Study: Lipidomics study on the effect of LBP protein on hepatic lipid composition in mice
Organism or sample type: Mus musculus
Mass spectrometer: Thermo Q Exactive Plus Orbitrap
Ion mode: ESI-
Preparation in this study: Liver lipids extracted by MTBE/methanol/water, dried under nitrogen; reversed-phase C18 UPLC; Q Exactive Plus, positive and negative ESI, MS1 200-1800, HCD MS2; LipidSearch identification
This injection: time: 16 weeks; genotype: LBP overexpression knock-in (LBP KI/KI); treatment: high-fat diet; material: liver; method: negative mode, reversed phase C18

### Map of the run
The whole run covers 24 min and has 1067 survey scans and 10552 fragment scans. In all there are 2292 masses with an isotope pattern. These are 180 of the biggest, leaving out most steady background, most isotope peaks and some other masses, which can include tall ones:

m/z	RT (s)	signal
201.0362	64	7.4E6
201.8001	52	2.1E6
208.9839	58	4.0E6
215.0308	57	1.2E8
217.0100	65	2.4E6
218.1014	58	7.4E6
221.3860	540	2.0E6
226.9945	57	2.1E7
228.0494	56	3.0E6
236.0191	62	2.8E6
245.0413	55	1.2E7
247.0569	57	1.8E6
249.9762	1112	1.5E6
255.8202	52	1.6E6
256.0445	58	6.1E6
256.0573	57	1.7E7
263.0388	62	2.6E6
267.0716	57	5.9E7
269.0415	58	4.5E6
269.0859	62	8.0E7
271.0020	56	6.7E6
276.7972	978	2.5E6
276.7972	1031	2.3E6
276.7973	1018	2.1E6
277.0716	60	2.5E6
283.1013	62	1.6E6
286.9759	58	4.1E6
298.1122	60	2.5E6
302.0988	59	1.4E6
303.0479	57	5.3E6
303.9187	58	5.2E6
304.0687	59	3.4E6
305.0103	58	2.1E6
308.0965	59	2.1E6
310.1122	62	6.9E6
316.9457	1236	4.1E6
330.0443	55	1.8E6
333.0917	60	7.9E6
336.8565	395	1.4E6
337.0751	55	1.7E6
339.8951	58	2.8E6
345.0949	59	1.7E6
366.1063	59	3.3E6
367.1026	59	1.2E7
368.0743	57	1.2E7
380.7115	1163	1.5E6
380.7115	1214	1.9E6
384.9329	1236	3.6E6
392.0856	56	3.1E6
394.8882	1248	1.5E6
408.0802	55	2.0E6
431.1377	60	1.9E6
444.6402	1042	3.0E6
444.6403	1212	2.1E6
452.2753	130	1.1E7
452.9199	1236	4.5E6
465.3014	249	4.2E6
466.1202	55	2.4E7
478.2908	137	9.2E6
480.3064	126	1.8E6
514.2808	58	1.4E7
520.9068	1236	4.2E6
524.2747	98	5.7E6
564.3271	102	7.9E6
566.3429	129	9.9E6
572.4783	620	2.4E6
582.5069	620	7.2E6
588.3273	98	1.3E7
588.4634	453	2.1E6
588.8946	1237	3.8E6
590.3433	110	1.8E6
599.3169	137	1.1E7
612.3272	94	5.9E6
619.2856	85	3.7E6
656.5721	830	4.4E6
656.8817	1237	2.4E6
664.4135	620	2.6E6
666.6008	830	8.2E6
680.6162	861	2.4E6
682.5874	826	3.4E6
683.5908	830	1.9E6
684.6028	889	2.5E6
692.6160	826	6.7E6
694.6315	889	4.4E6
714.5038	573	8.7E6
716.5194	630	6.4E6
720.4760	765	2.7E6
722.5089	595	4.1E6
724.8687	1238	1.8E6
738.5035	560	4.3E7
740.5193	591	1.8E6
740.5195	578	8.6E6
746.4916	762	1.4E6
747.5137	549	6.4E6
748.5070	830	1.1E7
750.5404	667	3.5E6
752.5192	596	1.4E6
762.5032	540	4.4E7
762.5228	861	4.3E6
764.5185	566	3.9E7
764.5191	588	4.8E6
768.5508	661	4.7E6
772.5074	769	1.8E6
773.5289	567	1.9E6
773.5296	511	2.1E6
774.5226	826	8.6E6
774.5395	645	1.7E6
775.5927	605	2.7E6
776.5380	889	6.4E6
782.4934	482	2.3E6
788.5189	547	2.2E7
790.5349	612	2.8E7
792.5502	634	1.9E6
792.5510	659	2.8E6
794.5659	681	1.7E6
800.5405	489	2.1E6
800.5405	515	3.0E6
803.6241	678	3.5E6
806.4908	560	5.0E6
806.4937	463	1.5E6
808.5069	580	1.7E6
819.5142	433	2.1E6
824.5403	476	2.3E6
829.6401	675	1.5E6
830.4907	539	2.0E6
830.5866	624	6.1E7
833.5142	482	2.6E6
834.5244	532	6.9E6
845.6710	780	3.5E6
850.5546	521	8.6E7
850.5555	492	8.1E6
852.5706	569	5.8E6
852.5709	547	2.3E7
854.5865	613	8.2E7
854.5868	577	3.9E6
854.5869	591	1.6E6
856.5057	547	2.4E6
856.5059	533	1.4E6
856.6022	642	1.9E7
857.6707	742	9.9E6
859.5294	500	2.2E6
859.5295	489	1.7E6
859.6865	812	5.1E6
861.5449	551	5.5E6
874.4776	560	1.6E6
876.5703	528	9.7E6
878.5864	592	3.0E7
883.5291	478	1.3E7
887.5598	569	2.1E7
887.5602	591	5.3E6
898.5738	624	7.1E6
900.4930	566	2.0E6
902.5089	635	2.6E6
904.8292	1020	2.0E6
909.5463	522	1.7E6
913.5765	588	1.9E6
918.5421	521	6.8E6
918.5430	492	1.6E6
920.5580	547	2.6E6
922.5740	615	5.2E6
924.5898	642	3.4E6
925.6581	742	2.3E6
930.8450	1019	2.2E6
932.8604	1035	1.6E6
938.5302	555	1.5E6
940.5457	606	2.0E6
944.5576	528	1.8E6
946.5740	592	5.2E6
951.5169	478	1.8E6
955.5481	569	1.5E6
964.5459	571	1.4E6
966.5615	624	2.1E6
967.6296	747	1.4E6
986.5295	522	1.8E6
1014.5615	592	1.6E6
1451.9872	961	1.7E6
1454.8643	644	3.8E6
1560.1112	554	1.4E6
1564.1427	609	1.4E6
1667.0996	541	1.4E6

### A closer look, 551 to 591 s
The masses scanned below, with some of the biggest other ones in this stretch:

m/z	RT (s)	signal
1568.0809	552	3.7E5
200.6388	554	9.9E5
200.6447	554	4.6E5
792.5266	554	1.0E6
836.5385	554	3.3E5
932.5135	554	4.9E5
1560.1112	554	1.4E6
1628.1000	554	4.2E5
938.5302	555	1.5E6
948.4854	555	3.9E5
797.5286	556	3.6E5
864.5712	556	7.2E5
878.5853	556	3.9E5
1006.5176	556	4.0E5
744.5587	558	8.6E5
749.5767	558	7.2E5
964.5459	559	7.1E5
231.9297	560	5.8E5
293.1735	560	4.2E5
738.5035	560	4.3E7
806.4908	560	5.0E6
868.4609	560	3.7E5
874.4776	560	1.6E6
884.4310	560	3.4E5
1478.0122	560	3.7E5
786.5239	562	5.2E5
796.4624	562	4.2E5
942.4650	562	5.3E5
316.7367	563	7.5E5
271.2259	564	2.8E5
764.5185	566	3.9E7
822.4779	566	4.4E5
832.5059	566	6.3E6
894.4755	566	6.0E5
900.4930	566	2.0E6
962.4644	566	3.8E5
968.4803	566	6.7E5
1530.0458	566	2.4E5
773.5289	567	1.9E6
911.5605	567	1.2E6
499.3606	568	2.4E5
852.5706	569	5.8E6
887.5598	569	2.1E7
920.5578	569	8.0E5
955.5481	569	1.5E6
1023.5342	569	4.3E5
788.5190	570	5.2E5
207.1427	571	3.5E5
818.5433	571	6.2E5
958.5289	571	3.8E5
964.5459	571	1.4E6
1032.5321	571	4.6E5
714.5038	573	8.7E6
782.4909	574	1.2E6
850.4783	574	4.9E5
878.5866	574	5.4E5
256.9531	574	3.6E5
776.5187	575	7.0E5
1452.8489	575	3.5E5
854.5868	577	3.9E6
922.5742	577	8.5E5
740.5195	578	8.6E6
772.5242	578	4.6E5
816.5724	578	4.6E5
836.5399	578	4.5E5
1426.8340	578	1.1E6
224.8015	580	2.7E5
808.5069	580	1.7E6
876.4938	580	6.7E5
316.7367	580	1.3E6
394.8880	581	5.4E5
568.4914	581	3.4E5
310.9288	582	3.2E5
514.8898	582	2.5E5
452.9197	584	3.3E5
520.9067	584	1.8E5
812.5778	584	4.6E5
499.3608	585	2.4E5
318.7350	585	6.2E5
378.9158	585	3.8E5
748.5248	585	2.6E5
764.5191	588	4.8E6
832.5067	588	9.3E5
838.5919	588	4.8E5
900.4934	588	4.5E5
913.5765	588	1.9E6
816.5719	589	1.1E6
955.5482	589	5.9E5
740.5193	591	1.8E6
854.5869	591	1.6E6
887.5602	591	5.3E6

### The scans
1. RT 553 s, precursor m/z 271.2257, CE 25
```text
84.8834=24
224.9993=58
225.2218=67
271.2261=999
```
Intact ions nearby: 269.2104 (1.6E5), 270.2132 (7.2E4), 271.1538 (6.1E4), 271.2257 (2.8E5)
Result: Best ion formula, uncertain: C16H31O3-.

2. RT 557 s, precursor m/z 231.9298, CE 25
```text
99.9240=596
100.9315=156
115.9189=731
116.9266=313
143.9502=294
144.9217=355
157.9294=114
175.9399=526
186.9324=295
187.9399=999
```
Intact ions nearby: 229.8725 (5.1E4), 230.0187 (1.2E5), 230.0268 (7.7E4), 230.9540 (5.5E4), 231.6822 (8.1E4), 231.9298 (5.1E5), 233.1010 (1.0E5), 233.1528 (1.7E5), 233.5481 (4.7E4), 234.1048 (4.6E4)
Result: Likely inorganic or metal-containing ion. (p = 0.80)

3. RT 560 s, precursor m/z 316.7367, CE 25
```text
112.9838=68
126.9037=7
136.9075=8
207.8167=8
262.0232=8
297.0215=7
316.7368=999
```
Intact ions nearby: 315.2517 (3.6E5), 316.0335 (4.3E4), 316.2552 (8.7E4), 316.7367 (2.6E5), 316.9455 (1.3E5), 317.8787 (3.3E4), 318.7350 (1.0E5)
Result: Likely inorganic or metal-containing ion. (p = 0.80)

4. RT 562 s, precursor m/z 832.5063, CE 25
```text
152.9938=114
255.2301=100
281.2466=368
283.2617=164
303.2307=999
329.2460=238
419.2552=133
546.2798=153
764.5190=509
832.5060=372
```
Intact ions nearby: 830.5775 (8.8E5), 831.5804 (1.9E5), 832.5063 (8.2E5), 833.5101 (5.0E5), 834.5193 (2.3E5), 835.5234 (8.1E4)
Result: Likely the lipid PE 38:5 (C43H76NO8P, [M-H+HCOONa]-). Another ion of the same compound would help confirm this. (p = 0.76).
Fragment ions:
- m/z 832.5060 precursor
- m/z 764.5190 C43H75NO8P-
- m/z 546.2798 C26H45NO9P-
- m/z 419.2552 C28H35O3-
- m/z 329.2460 C22H33O2-
- m/z 303.2307 C20H31O2-
- m/z 283.2617 C18H35O2-
- m/z 281.2466 C18H33O2-
- m/z 255.2301 C16H31O2-

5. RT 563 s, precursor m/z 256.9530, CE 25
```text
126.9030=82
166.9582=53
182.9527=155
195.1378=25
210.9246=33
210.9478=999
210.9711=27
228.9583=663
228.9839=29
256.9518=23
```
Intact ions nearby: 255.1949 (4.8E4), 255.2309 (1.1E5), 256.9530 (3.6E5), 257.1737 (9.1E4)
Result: Likely inorganic or metal-containing ion. (p = 0.80)

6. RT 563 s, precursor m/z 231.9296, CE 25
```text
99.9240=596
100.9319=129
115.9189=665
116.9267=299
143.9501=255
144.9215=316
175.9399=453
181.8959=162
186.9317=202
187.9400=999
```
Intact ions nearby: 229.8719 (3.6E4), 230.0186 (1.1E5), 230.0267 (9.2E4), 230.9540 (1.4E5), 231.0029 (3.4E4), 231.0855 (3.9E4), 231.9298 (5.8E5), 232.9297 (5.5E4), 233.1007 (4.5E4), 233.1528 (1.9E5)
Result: Likely inorganic or metal-containing ion. (p = 0.80)

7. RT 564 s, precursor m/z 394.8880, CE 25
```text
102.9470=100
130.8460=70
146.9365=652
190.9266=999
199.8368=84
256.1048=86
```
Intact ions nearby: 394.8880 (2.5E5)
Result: Likely inorganic or metal-containing ion. (p = 0.80)

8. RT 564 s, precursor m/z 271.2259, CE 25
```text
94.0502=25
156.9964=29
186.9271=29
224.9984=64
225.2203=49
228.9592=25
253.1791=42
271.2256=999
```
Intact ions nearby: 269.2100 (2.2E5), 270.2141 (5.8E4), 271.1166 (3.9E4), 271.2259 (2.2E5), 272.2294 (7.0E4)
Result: Best ion formula, uncertain: C16H31O3-.

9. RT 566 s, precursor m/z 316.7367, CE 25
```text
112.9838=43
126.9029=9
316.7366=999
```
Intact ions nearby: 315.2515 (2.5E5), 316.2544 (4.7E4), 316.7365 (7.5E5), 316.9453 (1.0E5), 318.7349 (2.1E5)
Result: Likely inorganic or metal-containing ion. This scan alone may not settle the call. (p = 0.78)

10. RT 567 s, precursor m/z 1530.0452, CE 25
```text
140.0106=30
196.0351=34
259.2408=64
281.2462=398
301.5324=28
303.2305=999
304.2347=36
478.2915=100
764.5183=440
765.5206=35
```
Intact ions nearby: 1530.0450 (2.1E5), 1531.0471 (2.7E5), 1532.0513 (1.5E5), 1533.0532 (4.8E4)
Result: Appears at about the same time as scan 4, and together they fit one molecule, C43H76NO8P, as [M-H+HCOONa]- there and [2M-H]- here. So this ion is probably C86H151N2O16P2-.
Fragment ions:
- m/z 303.2305 C20H31O2-
- m/z 281.2462 C18H33O2-
- m/z 259.2408 C19H31-

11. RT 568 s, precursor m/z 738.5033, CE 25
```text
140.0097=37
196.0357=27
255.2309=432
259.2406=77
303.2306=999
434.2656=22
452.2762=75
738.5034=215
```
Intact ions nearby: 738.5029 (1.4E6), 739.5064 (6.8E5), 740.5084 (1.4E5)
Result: phosphatidylethanolamine; PE 16:0_20:4; C41H74NO8P; [M-H]-. Double-bond positions are not determined.
Fragment ions:
- m/z 738.5034 precursor
- m/z 452.2762 C21H43NO7P-
- m/z 303.2306 C20H31O2-
- m/z 259.2406 C19H31-
- m/z 255.2309 C16H31O2-

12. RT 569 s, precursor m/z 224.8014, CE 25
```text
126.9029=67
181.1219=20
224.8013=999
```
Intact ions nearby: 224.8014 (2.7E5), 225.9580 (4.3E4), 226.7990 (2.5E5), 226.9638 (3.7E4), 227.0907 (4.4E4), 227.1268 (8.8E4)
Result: Likely inorganic or metal-containing ion. This scan alone may not settle the call. (p = 0.78)

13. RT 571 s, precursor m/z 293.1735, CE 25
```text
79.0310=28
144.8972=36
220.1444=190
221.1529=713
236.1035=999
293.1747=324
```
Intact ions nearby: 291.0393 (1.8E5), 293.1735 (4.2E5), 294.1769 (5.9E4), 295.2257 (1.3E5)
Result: Ion formula C17H25O4-; adduct and structure open. (p = 1.00).
Fragment ions:
- m/z 293.1747 precursor
- m/z 236.1035 C13H16O4-•
- m/z 221.1529 C14H21O2-
- m/z 220.1444 C14H20O2-•

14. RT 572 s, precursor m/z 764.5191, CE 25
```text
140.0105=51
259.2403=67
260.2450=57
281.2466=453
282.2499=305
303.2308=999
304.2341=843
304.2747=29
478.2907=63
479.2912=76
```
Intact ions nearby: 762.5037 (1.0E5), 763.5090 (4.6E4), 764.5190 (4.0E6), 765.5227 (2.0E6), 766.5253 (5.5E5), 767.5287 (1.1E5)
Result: Appears at about the same time as scan 4, and the two masses fit one molecule, C43H76NO8P, as [M-H+HCOONa]- there and [M-H]- here. Level 3: PE 18:1_20:4 | C43H76NO8P | [M-H]-.
Fragment ions:
- m/z 478.2907 C23H45NO7P-
- m/z 303.2308 C20H31O2-
- m/z 281.2466 C18H33O2-
- m/z 259.2403 C19H31-
- m/z 140.0105 C2H7NO4P-

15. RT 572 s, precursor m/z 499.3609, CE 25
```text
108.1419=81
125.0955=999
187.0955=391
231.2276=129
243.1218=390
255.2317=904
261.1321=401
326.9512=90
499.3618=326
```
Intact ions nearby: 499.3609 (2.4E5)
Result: Ion formula C28H51O7-; adduct and structure open. (p = 1.00). Likely class: Glycerolipids.
Fragment ions:
- m/z 499.3618 precursor
- m/z 261.1321 C12H21O6-
- m/z 255.2317 C16H31O2-
- m/z 243.1218 C12H19O5-
- m/z 187.0955 C9H15O4-
- m/z 125.0955 C8H13O-

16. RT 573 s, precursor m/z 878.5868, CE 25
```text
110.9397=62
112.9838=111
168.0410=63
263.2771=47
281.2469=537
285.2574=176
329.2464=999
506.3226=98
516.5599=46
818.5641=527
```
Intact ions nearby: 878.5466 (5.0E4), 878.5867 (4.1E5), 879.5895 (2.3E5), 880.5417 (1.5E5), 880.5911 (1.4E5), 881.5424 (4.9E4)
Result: PC 18:1_22:5, C48H84NO8P, [M+HCOO]-; phosphatidylcholine by its class-specific fragments. Chain lengths come from the fragments; sn-positions and double-bond positions are open.
Fragment ions:
- m/z 818.5641 C47H81NO8P-
- m/z 506.3226 C25H49NO7P-
- m/z 329.2464 C22H33O2-
- m/z 285.2574 C21H33-
- m/z 281.2469 C18H33O2-
- m/z 168.0410 C4H11NO4P-

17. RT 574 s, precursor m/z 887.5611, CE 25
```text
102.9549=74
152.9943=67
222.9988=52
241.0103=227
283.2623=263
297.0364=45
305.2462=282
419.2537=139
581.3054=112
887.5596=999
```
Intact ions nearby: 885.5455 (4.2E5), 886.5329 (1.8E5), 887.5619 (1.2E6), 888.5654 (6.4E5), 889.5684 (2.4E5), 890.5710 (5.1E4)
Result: Level 3: PI 18:0_20:3 | C47H85O13P | [M-H]-. Double-bond positions are not determined.
Fragment ions:
- m/z 887.5596 precursor
- m/z 581.3054 C27H50O11P-
- m/z 419.2537 C21H40O6P-
- m/z 305.2462 C20H33O2-
- m/z 297.0364 C9H14O9P-
- m/z 283.2623 C18H35O2-
- m/z 241.0103 C6H10O8P-
- m/z 222.9988 C6H8O7P-
- m/z 152.9943 C3H6O5P-

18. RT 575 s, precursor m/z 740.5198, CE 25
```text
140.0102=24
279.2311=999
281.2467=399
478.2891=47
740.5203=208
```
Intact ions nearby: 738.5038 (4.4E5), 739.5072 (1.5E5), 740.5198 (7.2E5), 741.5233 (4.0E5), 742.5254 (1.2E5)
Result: PE 18:1_18:2, C41H76NO8P, [M-H]-; phosphatidylethanolamine by its class-specific fragments.
Fragment ions:
- m/z 740.5203 precursor
- m/z 478.2891 C23H45NO7P-
- m/z 281.2467 C18H33O2-
- m/z 279.2311 C18H31O2-

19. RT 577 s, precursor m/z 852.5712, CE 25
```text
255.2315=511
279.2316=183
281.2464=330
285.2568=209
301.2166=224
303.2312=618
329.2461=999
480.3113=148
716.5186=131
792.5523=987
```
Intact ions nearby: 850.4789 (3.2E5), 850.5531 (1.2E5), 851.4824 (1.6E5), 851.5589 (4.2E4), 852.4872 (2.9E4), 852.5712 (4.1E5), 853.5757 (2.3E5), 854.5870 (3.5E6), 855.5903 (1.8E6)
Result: Level 3: PC 38:5 | C46H82NO8P | [M+HCOO]-.
Fragment ions:
- m/z 329.2461 C22H33O2-
- m/z 303.2312 C20H31O2-
- m/z 285.2568 C21H33-
- m/z 281.2464 C18H33O2-
- m/z 279.2316 C18H31O2-
- m/z 255.2315 C16H31O2-

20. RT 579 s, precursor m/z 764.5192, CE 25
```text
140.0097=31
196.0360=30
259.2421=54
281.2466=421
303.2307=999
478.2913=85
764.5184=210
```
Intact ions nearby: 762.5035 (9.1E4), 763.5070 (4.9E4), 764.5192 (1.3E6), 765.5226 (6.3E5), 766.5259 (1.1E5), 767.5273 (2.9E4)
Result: This mass peaks at the same time as that of scan 4, and together they fit one molecule, C43H76NO8P, as [M-H+HCOONa]- there and [M-H]- here. phosphatidylethanolamine; PE 18:1_20:4; C43H76NO8P; [M-H]-.
Fragment ions:
- m/z 764.5184 precursor
- m/z 478.2913 C23H45NO7P-
- m/z 303.2307 C20H31O2-
- m/z 281.2466 C18H33O2-
- m/z 259.2421 C19H31-

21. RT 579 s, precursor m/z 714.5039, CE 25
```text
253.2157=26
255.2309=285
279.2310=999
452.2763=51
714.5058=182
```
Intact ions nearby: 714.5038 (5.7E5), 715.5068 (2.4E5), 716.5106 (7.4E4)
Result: phosphatidylethanolamine; PE 16:0_18:2; C39H74NO8P; [M-H]-. Double-bond positions are not determined.
Fragment ions:
- m/z 714.5058 precursor
- m/z 279.2310 C18H31O2-
- m/z 255.2309 C16H31O2-

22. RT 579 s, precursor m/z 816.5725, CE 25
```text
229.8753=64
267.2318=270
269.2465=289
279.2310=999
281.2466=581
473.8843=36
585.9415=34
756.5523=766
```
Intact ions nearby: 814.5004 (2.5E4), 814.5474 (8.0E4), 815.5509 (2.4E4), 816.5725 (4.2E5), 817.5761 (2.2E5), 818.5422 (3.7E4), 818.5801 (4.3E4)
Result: [M+HCOO]- of PC 35:2, C43H82NO8P (rule-based lipid annotation). Only the total of carbons and double bonds is known.
Fragment ions:
- m/z 281.2466 C18H33O2-
- m/z 279.2310 C18H31O2-
- m/z 269.2465 C17H33O2-
- m/z 267.2318 C17H31O2-

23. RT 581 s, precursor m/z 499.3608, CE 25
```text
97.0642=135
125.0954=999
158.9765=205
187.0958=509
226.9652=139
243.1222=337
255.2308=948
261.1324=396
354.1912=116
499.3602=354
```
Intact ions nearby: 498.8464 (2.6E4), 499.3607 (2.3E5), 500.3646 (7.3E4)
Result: Ion formula C28H51O7-; adduct and structure open. (p = 1.00). Likely class: Glycerolipids.
Fragment ions:
- m/z 499.3602 precursor
- m/z 261.1324 C12H21O6-
- m/z 255.2308 C16H31O2-
- m/z 243.1222 C12H19O5-
- m/z 187.0958 C9H15O4-
- m/z 125.0954 C8H13O-
- m/z 97.0642 C6H9O-

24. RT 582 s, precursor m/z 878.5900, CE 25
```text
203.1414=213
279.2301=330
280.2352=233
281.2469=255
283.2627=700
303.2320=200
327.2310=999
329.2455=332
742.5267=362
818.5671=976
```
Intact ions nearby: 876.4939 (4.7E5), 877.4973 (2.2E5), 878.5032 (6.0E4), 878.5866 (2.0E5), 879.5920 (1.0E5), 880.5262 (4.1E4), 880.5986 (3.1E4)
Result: PC 40:6, C48H84NO8P, [M+HCOO]-; phosphatidylcholine by its class-specific fragments.
Fragment ions:
- m/z 742.5267 C48H73NO3P-
- m/z 329.2455 C22H33O2-
- m/z 327.2310 C22H31O2-
- m/z 283.2627 C18H35O2-
- m/z 281.2469 C18H33O2-
- m/z 279.2301 C18H31O2-

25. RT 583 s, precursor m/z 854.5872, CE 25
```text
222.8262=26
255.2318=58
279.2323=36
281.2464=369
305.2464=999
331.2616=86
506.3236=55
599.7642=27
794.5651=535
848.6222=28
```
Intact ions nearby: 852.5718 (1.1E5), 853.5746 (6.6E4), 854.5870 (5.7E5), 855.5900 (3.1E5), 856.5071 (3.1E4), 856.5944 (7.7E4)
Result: [M+HCOO]- of PC 18:1_20:3, C46H84NO8P (rule-based lipid annotation).
Fragment ions:
- m/z 794.5651 C45H81NO8P-
- m/z 331.2616 C22H35O2-
- m/z 305.2464 C20H33O2-
- m/z 281.2464 C18H33O2-
- m/z 255.2318 C16H31O2-

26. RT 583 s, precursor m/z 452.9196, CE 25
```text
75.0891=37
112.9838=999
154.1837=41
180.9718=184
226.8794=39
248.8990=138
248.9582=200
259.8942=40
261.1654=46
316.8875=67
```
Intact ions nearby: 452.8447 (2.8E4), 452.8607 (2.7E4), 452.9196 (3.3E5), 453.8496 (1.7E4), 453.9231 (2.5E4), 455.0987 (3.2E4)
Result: Likely inorganic or metal-containing ion. (p = 0.80)

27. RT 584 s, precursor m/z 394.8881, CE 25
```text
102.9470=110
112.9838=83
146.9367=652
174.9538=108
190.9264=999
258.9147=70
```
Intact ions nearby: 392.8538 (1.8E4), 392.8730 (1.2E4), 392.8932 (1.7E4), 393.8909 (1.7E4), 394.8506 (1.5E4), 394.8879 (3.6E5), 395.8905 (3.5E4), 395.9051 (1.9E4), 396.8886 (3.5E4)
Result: Likely inorganic or metal-containing ion. (p = 0.80)

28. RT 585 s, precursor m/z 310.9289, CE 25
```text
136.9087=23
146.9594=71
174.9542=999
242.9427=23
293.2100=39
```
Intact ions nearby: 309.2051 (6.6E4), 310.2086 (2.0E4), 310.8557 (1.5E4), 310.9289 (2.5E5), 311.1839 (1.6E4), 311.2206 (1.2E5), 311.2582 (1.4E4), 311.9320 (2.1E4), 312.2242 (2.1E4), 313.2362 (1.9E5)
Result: Likely inorganic or metal-containing ion. (p = 0.80)

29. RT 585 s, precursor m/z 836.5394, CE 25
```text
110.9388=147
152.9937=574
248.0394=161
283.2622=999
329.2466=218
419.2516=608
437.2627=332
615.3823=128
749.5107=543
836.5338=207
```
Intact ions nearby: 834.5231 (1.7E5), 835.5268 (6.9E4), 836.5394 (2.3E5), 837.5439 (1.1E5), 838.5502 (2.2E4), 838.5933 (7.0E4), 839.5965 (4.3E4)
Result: Fragments are those of a phosphatidylserine. Mass fits PS 18:0_22:5, C46H80NO10P, as [M-H]-.
Fragment ions:
- m/z 836.5338 precursor
- m/z 437.2627 C21H42O7P-
- m/z 329.2466 C22H33O2-
- m/z 283.2622 C18H35O2-
- m/z 152.9937 C3H6O5P-

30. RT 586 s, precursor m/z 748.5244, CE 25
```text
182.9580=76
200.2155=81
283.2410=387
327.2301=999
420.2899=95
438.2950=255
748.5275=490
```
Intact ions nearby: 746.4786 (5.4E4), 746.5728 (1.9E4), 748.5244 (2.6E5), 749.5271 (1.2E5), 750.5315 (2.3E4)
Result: Ion C43H75NO7P-, likely [M-H]- of C43H76NO7P; structure open. (p = 0.99). Likely class: Glycerophospholipids.
Fragment ions:
- m/z 748.5275 precursor
- m/z 438.2950 C21H45NO6P-
- m/z 327.2301 C22H31O2-
- m/z 283.2410 C21H31-

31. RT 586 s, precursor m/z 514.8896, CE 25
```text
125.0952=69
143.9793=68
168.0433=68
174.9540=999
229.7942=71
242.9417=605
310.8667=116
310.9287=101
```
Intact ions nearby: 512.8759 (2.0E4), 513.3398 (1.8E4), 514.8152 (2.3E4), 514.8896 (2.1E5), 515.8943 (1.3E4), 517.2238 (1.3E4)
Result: Likely inorganic or metal-containing ion. (p = 0.80)

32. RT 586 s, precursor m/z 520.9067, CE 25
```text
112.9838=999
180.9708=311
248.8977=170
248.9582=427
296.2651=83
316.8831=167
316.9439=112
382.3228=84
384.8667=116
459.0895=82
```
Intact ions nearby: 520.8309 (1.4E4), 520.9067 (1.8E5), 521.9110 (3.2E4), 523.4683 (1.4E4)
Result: Likely inorganic or metal-containing ion. (p = 0.80)

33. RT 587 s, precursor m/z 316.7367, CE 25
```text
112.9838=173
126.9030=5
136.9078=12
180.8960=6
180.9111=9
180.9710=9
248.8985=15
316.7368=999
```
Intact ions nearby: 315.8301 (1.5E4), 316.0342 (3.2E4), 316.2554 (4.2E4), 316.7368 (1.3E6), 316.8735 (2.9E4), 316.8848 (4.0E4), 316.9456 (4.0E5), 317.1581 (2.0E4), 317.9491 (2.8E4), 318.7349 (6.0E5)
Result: Likely inorganic or metal-containing ion. (p = 0.80)

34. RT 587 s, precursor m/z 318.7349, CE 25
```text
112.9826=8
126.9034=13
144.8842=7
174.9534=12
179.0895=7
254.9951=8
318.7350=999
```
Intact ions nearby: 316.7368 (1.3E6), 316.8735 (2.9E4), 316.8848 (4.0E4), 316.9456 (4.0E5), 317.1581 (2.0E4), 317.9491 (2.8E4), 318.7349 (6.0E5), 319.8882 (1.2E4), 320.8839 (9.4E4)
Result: Likely inorganic or metal-containing ion. (p = 0.80)

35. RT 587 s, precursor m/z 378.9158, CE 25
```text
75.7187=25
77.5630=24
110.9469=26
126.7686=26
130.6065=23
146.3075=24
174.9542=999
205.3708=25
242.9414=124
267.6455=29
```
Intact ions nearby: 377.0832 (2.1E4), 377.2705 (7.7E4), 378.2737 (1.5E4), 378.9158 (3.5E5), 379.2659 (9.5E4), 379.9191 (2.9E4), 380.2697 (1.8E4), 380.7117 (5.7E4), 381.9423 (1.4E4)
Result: Likely inorganic or metal-containing ion. This scan alone may not settle the call. (p = 0.78)

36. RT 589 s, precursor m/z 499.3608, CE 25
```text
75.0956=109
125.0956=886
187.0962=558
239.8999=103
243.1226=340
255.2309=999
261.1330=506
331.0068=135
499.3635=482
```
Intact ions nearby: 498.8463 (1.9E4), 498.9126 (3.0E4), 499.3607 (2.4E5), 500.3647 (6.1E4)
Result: Ion formula C28H51O7-; adduct and structure open. (p = 1.00). Likely class: Glycerolipids.
Fragment ions:
- m/z 499.3635 precursor
- m/z 261.1330 C12H21O6-
- m/z 255.2309 C16H31O2-
- m/z 243.1226 C12H19O5-
- m/z 187.0962 C9H15O4-
- m/z 125.0956 C8H13O-

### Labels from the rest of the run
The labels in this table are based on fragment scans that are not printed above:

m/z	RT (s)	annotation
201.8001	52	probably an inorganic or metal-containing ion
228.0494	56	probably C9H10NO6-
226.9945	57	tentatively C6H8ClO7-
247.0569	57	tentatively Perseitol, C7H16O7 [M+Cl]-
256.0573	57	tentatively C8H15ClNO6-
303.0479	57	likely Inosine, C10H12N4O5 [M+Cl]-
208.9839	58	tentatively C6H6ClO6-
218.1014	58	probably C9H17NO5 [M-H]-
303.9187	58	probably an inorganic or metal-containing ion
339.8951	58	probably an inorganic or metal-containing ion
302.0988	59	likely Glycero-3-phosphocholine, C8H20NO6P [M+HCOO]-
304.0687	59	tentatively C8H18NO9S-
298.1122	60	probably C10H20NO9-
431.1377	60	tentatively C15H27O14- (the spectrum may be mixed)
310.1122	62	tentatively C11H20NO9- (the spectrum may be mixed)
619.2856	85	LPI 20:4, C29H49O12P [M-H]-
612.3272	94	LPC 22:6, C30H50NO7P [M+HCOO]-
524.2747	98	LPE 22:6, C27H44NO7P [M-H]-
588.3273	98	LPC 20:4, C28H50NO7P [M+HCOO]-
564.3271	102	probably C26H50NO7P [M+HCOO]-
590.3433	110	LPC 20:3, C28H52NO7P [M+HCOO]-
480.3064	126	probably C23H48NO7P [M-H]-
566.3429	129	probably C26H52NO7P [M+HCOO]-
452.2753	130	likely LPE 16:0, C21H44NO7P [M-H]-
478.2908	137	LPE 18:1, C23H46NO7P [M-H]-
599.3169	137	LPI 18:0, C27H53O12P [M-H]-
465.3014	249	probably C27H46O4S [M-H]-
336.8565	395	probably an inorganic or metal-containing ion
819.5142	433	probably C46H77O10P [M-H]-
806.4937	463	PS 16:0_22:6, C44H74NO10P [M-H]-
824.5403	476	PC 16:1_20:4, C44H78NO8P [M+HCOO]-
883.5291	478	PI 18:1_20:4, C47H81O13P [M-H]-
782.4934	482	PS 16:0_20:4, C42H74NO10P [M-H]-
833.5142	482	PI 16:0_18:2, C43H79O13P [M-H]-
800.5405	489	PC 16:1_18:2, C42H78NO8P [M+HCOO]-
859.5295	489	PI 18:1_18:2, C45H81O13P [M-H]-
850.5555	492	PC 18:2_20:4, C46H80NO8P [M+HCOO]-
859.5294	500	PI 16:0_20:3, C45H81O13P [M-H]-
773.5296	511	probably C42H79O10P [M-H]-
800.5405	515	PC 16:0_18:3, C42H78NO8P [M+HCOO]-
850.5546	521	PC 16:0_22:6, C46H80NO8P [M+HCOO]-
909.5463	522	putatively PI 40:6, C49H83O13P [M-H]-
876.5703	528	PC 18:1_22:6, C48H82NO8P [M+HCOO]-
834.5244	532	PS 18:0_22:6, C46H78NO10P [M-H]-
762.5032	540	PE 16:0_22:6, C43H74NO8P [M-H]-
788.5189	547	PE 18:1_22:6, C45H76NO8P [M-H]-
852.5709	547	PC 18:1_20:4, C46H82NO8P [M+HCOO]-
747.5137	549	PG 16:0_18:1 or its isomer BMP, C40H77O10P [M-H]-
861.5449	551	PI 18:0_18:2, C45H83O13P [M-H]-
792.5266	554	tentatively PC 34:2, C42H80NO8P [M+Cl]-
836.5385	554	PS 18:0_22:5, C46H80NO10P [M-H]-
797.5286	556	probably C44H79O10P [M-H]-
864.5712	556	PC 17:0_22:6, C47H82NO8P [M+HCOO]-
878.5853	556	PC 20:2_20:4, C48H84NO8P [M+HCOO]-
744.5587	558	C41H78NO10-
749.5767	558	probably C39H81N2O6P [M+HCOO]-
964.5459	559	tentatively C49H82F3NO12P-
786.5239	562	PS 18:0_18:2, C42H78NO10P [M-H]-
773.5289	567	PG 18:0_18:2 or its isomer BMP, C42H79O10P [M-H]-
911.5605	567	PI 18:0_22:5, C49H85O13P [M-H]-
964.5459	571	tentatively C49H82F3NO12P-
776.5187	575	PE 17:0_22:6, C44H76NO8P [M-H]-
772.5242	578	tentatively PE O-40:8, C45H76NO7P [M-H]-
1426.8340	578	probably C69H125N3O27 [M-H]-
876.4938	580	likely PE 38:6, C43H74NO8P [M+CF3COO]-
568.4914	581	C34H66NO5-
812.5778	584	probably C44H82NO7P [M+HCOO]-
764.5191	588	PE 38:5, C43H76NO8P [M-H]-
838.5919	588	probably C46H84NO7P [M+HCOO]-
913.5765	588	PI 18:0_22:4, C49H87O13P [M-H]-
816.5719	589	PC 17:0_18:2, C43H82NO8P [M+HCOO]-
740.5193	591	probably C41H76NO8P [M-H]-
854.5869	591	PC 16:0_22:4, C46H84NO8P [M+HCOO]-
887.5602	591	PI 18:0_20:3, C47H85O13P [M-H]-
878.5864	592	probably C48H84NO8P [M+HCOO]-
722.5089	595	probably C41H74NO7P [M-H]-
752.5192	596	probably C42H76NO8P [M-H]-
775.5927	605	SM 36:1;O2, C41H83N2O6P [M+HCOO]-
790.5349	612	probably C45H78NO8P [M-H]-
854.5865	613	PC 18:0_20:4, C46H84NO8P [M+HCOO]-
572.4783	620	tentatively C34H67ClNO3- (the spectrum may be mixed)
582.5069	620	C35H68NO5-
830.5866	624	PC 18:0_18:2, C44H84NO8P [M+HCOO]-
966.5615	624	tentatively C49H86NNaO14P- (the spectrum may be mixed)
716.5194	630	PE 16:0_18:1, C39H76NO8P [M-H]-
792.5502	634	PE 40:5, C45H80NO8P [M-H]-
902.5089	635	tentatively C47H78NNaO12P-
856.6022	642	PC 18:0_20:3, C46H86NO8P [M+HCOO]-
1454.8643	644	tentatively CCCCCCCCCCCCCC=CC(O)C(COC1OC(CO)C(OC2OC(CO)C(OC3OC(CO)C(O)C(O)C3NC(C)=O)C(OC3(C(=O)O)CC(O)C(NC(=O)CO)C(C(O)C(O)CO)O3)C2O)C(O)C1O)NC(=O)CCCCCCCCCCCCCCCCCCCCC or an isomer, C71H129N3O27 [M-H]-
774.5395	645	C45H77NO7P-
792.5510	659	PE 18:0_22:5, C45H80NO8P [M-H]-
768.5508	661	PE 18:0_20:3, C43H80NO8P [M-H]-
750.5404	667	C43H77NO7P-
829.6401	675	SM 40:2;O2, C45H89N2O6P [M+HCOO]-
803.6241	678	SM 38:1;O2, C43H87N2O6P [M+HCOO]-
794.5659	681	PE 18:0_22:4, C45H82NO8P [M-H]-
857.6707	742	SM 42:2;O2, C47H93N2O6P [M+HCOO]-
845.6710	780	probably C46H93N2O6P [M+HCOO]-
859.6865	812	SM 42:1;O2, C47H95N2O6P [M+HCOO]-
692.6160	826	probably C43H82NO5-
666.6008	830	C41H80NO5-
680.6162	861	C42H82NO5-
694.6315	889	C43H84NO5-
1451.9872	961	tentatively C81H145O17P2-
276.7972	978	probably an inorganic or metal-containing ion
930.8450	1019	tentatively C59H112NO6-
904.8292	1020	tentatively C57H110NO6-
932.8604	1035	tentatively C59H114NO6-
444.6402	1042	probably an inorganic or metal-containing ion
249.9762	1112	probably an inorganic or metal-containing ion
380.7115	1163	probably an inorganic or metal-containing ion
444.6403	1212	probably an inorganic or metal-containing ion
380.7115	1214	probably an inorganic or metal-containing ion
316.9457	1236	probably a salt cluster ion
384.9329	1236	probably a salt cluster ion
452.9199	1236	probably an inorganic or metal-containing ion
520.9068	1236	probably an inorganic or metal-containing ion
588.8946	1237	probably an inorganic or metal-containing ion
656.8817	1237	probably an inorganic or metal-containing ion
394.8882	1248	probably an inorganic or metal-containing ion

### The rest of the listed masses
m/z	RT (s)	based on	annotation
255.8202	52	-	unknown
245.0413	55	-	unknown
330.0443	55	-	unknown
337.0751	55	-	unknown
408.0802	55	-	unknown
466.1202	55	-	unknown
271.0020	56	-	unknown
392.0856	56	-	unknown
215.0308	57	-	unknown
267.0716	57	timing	probably [M-H]- of the molecule that gives 303.0479 (likely Inosine)
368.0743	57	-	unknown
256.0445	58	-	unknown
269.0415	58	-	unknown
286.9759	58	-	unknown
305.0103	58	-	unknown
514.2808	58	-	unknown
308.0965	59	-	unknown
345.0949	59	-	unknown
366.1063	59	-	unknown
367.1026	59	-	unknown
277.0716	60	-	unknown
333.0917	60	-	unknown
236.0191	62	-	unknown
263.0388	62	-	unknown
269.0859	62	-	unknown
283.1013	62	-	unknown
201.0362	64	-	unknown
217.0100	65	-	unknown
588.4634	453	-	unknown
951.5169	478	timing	probably [M-H+HCOONa]- of the molecule that gives 883.5291 (PI 18:1_20:4)
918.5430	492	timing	probably [M+HCOO+HCOONa]- of the molecule that gives 850.5555 (PC 18:2_20:4)
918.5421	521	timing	probably [M+HCOO+HCOONa]- of the molecule that gives 850.5546 (PC 16:0_22:6)
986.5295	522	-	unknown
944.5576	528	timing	probably [M+HCOO+HCOONa]- of the molecule that gives 876.5703 (PC 18:1_22:6)
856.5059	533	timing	probably [M+Na-2H]- of the molecule that gives 834.5244 (PS 18:0_22:6)
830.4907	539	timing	probably [M-H+HCOONa]- of the molecule that gives 762.5032 (PE 16:0_22:6)
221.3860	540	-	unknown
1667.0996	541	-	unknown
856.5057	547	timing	probably [M-H+HCOONa]- of the molecule that gives 788.5189 (PE 18:1_22:6)
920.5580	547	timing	probably [M+HCOO+HCOONa]- of the molecule that gives 852.5709 (PC 18:1_20:4)
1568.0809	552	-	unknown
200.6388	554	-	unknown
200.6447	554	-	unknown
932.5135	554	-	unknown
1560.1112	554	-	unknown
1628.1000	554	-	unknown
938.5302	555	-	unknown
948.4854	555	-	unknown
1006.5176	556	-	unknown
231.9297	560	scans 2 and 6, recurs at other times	probably an inorganic or metal-containing ion (perhaps background, or a peak's tail)
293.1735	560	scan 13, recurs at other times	C17H25O4- (perhaps background, or a peak's tail)
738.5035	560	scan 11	PE 16:0_20:4, C41H74NO8P [M-H]-
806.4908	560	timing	probably [M-H+HCOONa]- of the molecule that gives 738.5035 (PE 16:0_20:4)
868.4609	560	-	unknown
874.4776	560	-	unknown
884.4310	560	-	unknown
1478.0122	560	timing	probably [2M-H]- of the molecule that gives 738.5035 (PE 16:0_20:4)
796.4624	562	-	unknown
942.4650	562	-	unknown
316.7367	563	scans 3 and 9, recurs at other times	probably an inorganic or metal-containing ion (perhaps background, or a peak's tail)
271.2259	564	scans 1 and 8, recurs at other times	tentatively C16H31O3- (perhaps background, or a peak's tail)
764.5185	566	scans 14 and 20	PE 18:1_20:4, C43H76NO8P [M-H]-
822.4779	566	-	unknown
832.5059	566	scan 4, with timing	probably [M-H+HCOONa]- of the molecule that gives 764.5185 (PE 18:1_20:4)
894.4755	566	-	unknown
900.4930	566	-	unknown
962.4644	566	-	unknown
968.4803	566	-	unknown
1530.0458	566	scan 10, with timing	probably [2M-H]- of the molecule that gives 764.5185 (PE 18:1_20:4)
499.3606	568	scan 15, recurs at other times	C28H51O7- (perhaps background, or a peak's tail)
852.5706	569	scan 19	PC 38:5, C46H82NO8P [M+HCOO]-
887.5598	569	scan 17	PI 18:0_20:3, C47H85O13P [M-H]-
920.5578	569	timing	probably [M+HCOO+HCOONa]- of the molecule that gives 852.5706 (PC 38:5)
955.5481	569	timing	probably [M-H+HCOONa]- of the molecule that gives 887.5598 (PI 18:0_20:3)
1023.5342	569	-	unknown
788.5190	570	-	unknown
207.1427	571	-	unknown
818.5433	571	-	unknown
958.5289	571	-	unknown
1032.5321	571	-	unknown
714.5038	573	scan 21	PE 16:0_18:2, C39H74NO8P [M-H]-
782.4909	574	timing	probably [M-H+HCOONa]- of the molecule that gives 714.5038 (PE 16:0_18:2)
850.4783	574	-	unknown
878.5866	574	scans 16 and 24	PC 18:1_22:5, C48H84NO8P [M+HCOO]-
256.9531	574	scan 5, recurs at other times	probably an inorganic or metal-containing ion (perhaps background, or a peak's tail)
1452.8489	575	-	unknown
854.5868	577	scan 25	PC 18:1_20:3, C46H84NO8P [M+HCOO]-
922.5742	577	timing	probably [M+HCOO+HCOONa]- of the molecule that gives 854.5868 (PC 18:1_20:3)
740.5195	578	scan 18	PE 18:1_18:2, C41H76NO8P [M-H]-
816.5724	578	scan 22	PC 35:2, C43H82NO8P [M+HCOO]-
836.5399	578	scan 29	PS 18:0_22:5, C46H80NO10P [M-H]-
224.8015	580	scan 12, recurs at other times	probably an inorganic or metal-containing ion (perhaps background, or a peak's tail)
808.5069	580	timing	probably [M-H+HCOONa]- of the molecule that gives 740.5195 (PE 18:1_18:2)
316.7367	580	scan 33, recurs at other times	probably an inorganic or metal-containing ion (perhaps background, or a peak's tail)
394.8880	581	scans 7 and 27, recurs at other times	probably an inorganic or metal-containing ion (perhaps background, or a peak's tail)
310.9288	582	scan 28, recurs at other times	probably an inorganic or metal-containing ion (perhaps background, or a peak's tail)
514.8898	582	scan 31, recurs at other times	probably an inorganic or metal-containing ion (perhaps background, or a peak's tail)
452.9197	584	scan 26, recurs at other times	probably an inorganic or metal-containing ion (perhaps background, or a peak's tail)
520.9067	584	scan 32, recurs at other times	probably an inorganic or metal-containing ion (perhaps background, or a peak's tail)
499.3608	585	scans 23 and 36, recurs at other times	C28H51O7- (perhaps background, or a peak's tail)
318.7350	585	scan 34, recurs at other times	probably an inorganic or metal-containing ion (perhaps background, or a peak's tail)
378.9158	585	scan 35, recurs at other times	probably an inorganic or metal-containing ion (perhaps background, or a peak's tail)
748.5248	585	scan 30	probably C43H76NO7P [M-H]-
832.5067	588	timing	probably [M-H+HCOONa]- of the molecule that gives 764.5191 (PE 38:5)
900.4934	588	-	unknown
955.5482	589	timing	probably [M-H+HCOONa]- of the molecule that gives 887.5602 (PI 18:0_20:3)
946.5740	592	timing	probably [M+HCOO+HCOONa]- of the molecule that gives 878.5864 (C48H84NO8P)
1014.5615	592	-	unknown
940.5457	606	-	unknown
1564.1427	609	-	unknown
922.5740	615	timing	probably [M+HCOO+HCOONa]- of the molecule that gives 854.5865 (PC 18:0_20:4)
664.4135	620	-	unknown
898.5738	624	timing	probably [M+HCOO+HCOONa]- of the molecule that gives 830.5866 (PC 18:0_18:2)
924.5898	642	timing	probably [M+HCOO+HCOONa]- of the molecule that gives 856.6022 (PC 18:0_20:3)
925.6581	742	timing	probably [M+HCOO+HCOONa]- of the molecule that gives 857.6707 (SM 42:2;O2)
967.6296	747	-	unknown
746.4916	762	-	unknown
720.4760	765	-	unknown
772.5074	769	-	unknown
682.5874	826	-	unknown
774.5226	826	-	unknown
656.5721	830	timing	probably [M+Cl]- of the molecule that gives 666.6008 (C40H79NO3)
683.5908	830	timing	probably [M+NO3]- of the molecule that gives 666.6008 (C40H79NO3)
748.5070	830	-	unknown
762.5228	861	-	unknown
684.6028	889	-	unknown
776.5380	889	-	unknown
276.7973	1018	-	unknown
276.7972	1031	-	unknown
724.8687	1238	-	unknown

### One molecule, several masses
- At 57 s, 2 masses probably come from one molecule, likely Inosine (C10H12N4O5): 303.0479 [M+Cl]- and 267.0716 [M-H]-.
- At 478 s, 2 masses probably come from one molecule, PI 18:1_20:4 (C47H81O13P): 883.5291 [M-H]- and 951.5169 [M-H+HCOONa]-.
- At 492 s, 2 masses probably come from one molecule, PC 18:2_20:4 (C46H80NO8P): 850.5555 [M+HCOO]- and 918.5430 [M+HCOO+HCOONa]-.
- At 521 s, 2 masses probably come from one molecule, PC 16:0_22:6 (C46H80NO8P): 850.5546 [M+HCOO]- and 918.5421 [M+HCOO+HCOONa]-.
- At 528 s, 2 masses probably come from one molecule, PC 18:1_22:6 (C48H82NO8P): 876.5703 [M+HCOO]- and 944.5576 [M+HCOO+HCOONa]-.
- At 532 s, 2 masses probably come from one molecule, PS 18:0_22:6 (C46H78NO10P): 834.5244 [M-H]- and 856.5059 [M+Na-2H]-.
- At 540 s, 2 masses probably come from one molecule, PE 16:0_22:6 (C43H74NO8P): 762.5032 [M-H]- and 830.4907 [M-H+HCOONa]-.
- At 547 s, 2 masses probably come from one molecule, PC 18:1_20:4 (C46H82NO8P): 852.5709 [M+HCOO]- and 920.5580 [M+HCOO+HCOONa]-.
- At 547 s, 2 masses probably come from one molecule, PE 18:1_22:6 (C45H76NO8P): 788.5189 [M-H]- and 856.5057 [M-H+HCOONa]-.
- At 560 s, 3 masses probably come from one molecule, PE 16:0_20:4 (C41H74NO8P): 738.5035 [M-H]-, 806.4908 [M-H+HCOONa]- and 1478.0122 [2M-H]-.
- At 566 s, 3 masses probably come from one molecule, PE 18:1_20:4 (C43H76NO8P): 764.5185 [M-H]-, 832.5059 [M-H+HCOONa]- and 1530.0458 [2M-H]-.
- At 569 s, 2 masses probably come from one molecule, PI 18:0_20:3 (C47H85O13P): 887.5598 [M-H]- and 955.5481 [M-H+HCOONa]-.
- At 569 s, 2 masses probably come from one molecule, PC 38:5 (C46H82NO8P): 852.5706 [M+HCOO]- and 920.5578 [M+HCOO+HCOONa]-.
- At 573 s, 2 masses probably come from one molecule, PE 16:0_18:2 (C39H74NO8P): 714.5038 [M-H]- and 782.4909 [M-H+HCOONa]-.
- At 577 s, 2 masses probably come from one molecule, PC 18:1_20:3 (C46H84NO8P): 854.5868 [M+HCOO]- and 922.5742 [M+HCOO+HCOONa]-.
- At 578 s, 2 masses probably come from one molecule, PE 18:1_18:2 (C41H76NO8P): 740.5195 [M-H]- and 808.5069 [M-H+HCOONa]-.
- At 588 s, 2 masses probably come from one molecule, PE 38:5 (C43H76NO8P): 764.5191 [M-H]- and 832.5067 [M-H+HCOONa]-.
- At 591 s, 2 masses probably come from one molecule, PI 18:0_20:3 (C47H85O13P): 887.5602 [M-H]- and 955.5482 [M-H+HCOONa]-.
- At 592 s, 2 masses probably come from one molecule, C48H84NO8P: 878.5864 [M+HCOO]- and 946.5740 [M+HCOO+HCOONa]-.
- At 613 s, 2 masses probably come from one molecule, PC 18:0_20:4 (C46H84NO8P): 854.5865 [M+HCOO]- and 922.5740 [M+HCOO+HCOONa]-.
- At 624 s, 2 masses probably come from one molecule, PC 18:0_18:2 (C44H84NO8P): 830.5866 [M+HCOO]- and 898.5738 [M+HCOO+HCOONa]-.
- At 642 s, 2 masses probably come from one molecule, PC 18:0_20:3 (C46H86NO8P): 856.6022 [M+HCOO]- and 924.5898 [M+HCOO+HCOONa]-.
- At 742 s, 2 masses probably come from one molecule, SM 42:2;O2 (C47H93N2O6P): 857.6707 [M+HCOO]- and 925.6581 [M+HCOO+HCOONa]-.
- At 830 s, 3 masses probably come from one molecule, C40H79NO3: 666.6008 [M+HCOO]-, 656.5721 [M+Cl]- and 683.5908 [M+NO3]-.